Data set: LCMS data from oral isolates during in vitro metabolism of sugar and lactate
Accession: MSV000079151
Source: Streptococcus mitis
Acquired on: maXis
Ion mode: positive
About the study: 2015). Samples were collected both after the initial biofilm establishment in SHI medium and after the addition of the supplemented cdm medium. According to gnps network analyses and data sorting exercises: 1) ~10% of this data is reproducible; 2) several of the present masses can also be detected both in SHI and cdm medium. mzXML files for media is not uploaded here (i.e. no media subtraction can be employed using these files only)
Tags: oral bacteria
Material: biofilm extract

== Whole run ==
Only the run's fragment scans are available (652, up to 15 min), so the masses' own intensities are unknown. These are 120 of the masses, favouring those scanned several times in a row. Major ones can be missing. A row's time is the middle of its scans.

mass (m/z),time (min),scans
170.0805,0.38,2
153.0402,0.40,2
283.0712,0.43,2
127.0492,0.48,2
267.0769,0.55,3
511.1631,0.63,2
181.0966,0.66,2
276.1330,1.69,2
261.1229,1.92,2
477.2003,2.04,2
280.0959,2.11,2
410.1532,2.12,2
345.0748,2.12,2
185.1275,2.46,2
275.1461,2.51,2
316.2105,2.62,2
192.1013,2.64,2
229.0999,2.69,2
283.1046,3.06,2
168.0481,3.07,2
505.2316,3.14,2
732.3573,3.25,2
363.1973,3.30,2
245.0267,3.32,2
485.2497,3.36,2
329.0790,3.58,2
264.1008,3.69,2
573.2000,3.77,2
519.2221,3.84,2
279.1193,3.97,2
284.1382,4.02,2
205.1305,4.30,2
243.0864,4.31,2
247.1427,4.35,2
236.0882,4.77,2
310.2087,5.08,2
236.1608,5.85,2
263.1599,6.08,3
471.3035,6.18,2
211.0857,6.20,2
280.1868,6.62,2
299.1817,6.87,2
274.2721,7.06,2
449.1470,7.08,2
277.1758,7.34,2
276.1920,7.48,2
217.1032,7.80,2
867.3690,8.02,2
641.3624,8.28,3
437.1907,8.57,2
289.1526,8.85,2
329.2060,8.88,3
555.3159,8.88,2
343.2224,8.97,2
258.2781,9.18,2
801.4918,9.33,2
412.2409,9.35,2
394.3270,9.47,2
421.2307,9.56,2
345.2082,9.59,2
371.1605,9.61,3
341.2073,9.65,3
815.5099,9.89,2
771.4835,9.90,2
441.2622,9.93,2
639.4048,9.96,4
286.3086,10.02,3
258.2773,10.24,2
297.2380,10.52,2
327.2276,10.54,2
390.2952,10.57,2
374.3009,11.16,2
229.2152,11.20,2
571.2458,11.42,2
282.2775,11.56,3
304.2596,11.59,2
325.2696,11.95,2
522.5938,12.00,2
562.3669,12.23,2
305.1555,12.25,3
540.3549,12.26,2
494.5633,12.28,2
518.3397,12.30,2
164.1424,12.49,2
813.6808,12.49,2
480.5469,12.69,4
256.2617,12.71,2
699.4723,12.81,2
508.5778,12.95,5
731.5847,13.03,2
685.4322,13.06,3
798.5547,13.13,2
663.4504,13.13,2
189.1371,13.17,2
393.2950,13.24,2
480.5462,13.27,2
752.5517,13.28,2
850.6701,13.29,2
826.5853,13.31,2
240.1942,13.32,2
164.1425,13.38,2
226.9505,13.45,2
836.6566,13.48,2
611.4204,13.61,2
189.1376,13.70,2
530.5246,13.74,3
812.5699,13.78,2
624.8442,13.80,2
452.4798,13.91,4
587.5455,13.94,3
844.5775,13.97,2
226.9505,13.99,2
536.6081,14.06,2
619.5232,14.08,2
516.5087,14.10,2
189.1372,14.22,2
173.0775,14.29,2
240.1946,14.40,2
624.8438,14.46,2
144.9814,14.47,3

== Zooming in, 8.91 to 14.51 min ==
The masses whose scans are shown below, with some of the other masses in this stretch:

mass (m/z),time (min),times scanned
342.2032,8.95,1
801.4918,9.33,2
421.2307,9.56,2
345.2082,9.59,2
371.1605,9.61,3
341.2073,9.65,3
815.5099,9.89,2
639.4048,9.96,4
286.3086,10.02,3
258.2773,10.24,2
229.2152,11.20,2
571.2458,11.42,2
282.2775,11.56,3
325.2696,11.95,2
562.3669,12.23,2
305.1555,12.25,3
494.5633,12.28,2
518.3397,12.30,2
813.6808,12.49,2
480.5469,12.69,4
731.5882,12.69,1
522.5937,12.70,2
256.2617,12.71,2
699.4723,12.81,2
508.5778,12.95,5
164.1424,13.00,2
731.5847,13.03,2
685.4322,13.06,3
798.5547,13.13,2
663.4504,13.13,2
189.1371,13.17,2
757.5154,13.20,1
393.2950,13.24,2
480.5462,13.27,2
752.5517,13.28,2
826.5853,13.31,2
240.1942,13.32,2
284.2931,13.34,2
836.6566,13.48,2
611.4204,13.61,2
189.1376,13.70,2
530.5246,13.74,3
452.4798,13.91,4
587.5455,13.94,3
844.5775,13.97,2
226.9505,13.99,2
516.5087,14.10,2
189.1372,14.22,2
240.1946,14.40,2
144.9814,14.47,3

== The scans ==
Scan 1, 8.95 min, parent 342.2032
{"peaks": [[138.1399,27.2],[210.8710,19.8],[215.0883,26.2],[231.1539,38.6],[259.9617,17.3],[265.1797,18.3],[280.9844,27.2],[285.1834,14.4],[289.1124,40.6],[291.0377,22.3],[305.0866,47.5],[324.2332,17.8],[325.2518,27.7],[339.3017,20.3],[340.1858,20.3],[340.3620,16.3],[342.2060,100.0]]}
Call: Composition C19H29NNaO3+; not identified further. Another ion of the same compound would help confirm this. Much of the strong signal is not assigned to this ion.

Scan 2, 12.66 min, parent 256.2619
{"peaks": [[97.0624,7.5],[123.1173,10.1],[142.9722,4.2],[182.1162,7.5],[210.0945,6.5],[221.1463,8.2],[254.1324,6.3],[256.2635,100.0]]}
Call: Tentative composition C16H34NO+. This scan alone may not settle the call.

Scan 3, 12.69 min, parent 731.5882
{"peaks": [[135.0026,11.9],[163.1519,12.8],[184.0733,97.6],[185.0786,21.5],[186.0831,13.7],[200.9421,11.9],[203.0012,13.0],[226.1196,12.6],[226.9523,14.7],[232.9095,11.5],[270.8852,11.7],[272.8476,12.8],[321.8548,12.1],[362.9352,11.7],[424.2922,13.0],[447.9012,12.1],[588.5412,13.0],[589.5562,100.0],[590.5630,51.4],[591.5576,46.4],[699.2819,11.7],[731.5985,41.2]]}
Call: Tentative composition C41H81NO7P+. What was isolated is the M+1 isotope of that ion.

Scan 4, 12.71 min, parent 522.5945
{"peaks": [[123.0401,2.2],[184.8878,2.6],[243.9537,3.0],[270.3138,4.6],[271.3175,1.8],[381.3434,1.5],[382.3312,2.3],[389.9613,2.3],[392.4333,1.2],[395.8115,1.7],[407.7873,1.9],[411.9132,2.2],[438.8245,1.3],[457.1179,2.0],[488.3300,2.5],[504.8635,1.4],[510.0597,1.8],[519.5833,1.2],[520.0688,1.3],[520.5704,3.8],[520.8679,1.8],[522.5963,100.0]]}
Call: Tentative composition C36H76N+. This scan alone may not settle the call.

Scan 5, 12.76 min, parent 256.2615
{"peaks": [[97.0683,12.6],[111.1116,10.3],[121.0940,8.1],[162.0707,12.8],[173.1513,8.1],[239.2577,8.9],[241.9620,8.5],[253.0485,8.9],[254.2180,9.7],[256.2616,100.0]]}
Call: Tentative composition C16H34NO+. This scan alone may not settle the call.

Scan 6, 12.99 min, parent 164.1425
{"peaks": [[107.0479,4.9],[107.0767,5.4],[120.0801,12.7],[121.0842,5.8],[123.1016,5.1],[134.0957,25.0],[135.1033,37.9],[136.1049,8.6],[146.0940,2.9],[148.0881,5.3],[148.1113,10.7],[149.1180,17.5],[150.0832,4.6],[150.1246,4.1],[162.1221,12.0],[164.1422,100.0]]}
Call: Ion C11H18N+, likely [M+H]+ of C11H17N; structure open. This scan alone may not settle the call.
Assigned peaks: 120.0801 C8H10N+; 134.0957 C9H12N+; 148.1113 C10H14N+; 164.1422 C11H18N+ (precursor)

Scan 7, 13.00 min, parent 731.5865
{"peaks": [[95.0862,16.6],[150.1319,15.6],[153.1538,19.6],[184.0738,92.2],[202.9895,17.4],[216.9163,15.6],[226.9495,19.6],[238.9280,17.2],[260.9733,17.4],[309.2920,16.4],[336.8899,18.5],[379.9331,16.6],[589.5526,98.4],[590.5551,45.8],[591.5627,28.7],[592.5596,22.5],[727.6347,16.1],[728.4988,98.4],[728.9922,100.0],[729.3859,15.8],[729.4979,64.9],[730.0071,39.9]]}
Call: Tentative composition C41H81NO7P+. What was isolated is the M+1 isotope of that ion.

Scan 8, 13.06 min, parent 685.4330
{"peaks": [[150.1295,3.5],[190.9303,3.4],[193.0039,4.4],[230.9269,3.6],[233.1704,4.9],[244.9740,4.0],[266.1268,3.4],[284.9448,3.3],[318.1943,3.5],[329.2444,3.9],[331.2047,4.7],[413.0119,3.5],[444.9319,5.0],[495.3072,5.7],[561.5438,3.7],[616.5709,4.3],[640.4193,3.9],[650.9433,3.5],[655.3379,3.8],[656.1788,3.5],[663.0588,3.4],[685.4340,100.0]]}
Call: Tentative composition C42H63NaO4P+. Another ion of the same compound would help confirm this.

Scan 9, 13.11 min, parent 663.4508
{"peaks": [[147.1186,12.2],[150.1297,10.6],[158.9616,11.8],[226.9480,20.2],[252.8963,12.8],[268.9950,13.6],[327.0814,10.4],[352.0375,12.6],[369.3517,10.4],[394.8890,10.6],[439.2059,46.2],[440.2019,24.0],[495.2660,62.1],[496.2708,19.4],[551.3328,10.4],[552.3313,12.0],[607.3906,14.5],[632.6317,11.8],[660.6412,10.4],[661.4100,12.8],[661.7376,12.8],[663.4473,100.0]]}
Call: Tentative composition C42H64O4P+.

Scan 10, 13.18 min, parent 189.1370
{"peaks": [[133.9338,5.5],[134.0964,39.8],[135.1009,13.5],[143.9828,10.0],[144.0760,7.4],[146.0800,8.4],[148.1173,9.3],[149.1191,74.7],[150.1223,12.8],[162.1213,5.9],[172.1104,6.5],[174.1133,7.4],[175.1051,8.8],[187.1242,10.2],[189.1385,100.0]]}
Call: Ion C12H17N2+, likely [M+H]+ of C12H16N2; structure open. This scan alone may not settle the call.
Assigned peaks: 134.0964 C9H12N+; 172.1104 C12H14N+; 189.1385 C12H17N2+ (precursor)
Candidates for C12H16N2 [M+H]+, with the chance of each: 2-(N,2,4,6-tetramethylanilino)acetonitrile, Cc1cc(C)c(N(C)CC#N)c(C)c1: 0.27; not listed: 0.73

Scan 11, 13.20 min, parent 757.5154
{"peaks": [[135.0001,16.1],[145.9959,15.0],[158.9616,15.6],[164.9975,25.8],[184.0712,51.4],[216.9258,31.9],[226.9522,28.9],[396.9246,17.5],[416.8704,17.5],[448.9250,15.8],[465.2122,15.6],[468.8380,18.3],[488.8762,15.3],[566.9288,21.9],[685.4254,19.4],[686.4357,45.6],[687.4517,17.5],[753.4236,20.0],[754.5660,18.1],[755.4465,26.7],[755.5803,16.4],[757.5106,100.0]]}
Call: Unassigned.

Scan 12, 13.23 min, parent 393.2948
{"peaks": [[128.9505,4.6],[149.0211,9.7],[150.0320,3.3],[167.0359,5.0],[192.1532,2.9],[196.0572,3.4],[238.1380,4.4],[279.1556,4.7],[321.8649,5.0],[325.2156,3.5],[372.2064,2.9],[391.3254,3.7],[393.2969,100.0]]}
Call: Tentative composition C22H42NaO4+. This scan alone may not settle the call.

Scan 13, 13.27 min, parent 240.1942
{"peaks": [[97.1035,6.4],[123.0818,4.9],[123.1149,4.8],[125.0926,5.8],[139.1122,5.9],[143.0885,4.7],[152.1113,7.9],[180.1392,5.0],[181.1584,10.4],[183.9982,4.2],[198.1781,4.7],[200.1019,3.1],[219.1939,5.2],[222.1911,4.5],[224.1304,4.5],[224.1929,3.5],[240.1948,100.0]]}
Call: Tentative composition C14H26NO2+. This scan alone may not settle the call.

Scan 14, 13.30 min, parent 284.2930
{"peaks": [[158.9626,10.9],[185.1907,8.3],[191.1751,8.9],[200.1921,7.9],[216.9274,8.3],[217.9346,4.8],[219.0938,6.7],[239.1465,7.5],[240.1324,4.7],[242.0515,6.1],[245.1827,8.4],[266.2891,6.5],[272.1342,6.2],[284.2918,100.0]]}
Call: Tentative composition C18H38NO+. This scan alone may not settle the call.

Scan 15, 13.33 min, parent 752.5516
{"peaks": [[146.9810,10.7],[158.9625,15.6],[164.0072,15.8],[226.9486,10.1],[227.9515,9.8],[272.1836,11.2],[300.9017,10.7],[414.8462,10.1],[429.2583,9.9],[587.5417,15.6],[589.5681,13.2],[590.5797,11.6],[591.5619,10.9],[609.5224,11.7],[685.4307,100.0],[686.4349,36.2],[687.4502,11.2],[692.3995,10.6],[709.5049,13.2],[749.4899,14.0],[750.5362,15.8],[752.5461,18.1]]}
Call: Tentative composition C41H80NNaO7P+. Another ion of the same compound would help confirm this. Much of the strong signal is not assigned to this ion.

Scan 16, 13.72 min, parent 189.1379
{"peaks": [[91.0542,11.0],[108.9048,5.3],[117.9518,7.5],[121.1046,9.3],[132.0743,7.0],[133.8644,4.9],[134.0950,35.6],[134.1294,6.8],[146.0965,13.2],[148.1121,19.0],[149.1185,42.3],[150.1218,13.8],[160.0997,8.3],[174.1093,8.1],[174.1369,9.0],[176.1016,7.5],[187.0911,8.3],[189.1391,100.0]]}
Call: Composition C12H17N2+; not identified further. This scan alone may not settle the call.
Assigned peaks: 91.0542 C7H7+; 134.0950 C9H12N+; 146.0965 C10H12N+; 148.1121 C10H14N+; 189.1391 C12H17N2+ (precursor)

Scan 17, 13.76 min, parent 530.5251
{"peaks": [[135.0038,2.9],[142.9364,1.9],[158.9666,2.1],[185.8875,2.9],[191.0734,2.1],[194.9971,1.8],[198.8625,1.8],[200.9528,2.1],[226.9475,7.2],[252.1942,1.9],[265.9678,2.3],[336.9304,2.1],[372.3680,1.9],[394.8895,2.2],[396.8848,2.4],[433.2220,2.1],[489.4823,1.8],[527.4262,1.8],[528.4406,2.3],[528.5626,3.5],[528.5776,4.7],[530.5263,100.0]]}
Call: Tentative composition C34H69NNaO+. Another ion of the same compound would help confirm this.

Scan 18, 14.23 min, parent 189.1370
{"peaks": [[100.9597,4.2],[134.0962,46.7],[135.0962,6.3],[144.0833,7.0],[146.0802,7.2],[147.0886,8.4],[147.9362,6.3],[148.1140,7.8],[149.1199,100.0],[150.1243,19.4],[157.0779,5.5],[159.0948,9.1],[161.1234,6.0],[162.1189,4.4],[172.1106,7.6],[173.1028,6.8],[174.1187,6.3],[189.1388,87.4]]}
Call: Composition C12H17N2+; not identified further. This scan alone may not settle the call.
Assigned peaks: 134.0962 C9H12N+; 172.1106 C12H14N+; 189.1388 C12H17N2+ (precursor)

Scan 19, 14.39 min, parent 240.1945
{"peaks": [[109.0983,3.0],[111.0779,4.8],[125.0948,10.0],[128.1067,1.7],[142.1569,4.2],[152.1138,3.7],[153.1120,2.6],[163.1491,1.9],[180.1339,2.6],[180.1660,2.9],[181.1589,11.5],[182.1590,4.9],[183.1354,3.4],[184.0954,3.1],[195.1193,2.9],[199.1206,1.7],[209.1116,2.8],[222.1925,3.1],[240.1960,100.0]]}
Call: Tentative composition C14H26NO2+. This scan alone may not settle the call.

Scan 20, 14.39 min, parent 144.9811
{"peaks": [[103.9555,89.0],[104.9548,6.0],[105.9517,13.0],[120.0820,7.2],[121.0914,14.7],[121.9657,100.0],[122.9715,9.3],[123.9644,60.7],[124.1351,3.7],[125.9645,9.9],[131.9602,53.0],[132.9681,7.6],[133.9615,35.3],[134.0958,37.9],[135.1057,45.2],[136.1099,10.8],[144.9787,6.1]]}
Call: Reads as inorganic or metal-containing ion.

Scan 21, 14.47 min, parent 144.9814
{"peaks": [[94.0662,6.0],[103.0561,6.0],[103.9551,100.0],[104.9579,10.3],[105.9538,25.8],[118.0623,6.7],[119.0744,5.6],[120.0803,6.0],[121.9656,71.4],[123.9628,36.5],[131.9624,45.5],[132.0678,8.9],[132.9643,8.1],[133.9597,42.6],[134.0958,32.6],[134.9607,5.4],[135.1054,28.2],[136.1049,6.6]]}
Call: Reads as inorganic or metal-containing ion.

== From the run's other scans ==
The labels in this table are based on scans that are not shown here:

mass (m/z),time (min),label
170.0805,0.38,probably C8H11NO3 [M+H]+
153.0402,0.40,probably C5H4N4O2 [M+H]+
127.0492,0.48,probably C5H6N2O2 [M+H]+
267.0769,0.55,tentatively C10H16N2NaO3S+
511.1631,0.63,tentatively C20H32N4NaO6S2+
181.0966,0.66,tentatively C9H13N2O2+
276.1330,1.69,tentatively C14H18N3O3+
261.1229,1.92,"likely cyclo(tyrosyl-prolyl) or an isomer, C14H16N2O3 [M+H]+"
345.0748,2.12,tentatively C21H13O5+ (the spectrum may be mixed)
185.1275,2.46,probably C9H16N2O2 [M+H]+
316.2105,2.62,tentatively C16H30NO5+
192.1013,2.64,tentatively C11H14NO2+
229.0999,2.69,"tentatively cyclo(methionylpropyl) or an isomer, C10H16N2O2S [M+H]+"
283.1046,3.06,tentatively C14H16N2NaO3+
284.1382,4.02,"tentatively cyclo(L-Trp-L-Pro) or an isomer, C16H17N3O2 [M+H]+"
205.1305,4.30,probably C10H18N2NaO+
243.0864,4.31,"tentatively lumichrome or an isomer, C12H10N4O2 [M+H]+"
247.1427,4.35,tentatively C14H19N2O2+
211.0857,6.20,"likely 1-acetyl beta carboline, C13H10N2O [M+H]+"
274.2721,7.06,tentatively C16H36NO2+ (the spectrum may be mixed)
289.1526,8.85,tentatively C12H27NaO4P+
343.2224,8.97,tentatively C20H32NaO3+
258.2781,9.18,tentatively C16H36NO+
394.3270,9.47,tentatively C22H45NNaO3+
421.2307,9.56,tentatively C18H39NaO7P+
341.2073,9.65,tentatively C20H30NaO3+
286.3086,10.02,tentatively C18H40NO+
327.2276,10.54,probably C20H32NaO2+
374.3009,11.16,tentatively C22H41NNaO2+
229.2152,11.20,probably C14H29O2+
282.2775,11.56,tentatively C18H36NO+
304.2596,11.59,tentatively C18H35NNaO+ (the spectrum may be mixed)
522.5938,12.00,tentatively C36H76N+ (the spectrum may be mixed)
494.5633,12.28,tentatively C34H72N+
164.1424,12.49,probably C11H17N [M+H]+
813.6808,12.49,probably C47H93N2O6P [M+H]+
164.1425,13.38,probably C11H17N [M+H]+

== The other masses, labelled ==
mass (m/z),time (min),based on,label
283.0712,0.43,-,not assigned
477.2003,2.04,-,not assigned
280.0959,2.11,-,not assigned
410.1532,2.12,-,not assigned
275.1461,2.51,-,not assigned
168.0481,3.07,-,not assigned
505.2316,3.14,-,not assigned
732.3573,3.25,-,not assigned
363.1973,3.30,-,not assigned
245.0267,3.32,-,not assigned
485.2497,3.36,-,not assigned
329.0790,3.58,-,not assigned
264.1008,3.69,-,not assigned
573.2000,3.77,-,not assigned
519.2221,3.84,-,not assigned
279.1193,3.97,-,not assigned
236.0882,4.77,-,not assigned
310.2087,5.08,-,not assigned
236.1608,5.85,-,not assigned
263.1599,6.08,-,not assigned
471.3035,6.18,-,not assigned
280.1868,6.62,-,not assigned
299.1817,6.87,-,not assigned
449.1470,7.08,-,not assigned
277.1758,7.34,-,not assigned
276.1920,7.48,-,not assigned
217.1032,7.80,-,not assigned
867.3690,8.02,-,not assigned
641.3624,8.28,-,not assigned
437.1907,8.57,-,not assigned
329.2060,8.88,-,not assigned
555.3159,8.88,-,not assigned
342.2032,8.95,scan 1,probably C19H29NNaO3+ (the spectrum may be mixed)
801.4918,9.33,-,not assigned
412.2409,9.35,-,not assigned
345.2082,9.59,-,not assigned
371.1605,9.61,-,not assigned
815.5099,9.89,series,"probably an ethoxylated polymer, in a series with steps of C2H4O"
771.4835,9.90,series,"probably an ethoxylated polymer, in a series with steps of C2H4O"
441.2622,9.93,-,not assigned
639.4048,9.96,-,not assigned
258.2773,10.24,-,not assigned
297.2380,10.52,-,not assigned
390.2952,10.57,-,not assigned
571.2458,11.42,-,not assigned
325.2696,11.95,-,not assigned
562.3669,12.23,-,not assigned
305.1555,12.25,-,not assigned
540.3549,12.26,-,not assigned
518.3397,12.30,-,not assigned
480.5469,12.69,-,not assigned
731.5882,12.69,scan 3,perhaps an isotope peak of C41H81NO7P+
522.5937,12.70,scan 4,tentatively C36H76N+
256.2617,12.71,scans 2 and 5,tentatively C16H34NO+
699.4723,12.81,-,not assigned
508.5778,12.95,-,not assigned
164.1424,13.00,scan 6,probably C11H17N [M+H]+
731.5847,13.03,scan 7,perhaps an isotope peak of C41H81NO7P+
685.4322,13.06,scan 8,tentatively C42H63NaO4P+
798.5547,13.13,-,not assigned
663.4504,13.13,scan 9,tentatively C42H64O4P+
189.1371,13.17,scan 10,probably C12H16N2 [M+H]+
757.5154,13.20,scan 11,not assigned
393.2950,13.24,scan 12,tentatively C22H42NaO4+
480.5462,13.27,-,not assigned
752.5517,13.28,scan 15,tentatively C41H80NNaO7P+ (the spectrum may be mixed)
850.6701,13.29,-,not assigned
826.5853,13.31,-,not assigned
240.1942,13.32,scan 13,tentatively C14H26NO2+
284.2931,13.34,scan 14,tentatively C18H38NO+
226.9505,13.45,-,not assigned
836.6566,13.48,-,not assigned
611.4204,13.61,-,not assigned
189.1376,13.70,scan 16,probably C12H17N2+
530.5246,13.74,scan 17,tentatively C34H69NNaO+
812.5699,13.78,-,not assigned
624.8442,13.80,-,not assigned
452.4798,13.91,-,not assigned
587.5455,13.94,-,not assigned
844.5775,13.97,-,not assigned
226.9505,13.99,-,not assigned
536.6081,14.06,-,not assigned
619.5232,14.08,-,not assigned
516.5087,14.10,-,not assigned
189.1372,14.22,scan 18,probably C12H17N2+
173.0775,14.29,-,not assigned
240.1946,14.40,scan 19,tentatively C14H26NO2+
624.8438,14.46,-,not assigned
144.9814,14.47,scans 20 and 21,probably an inorganic or metal-containing ion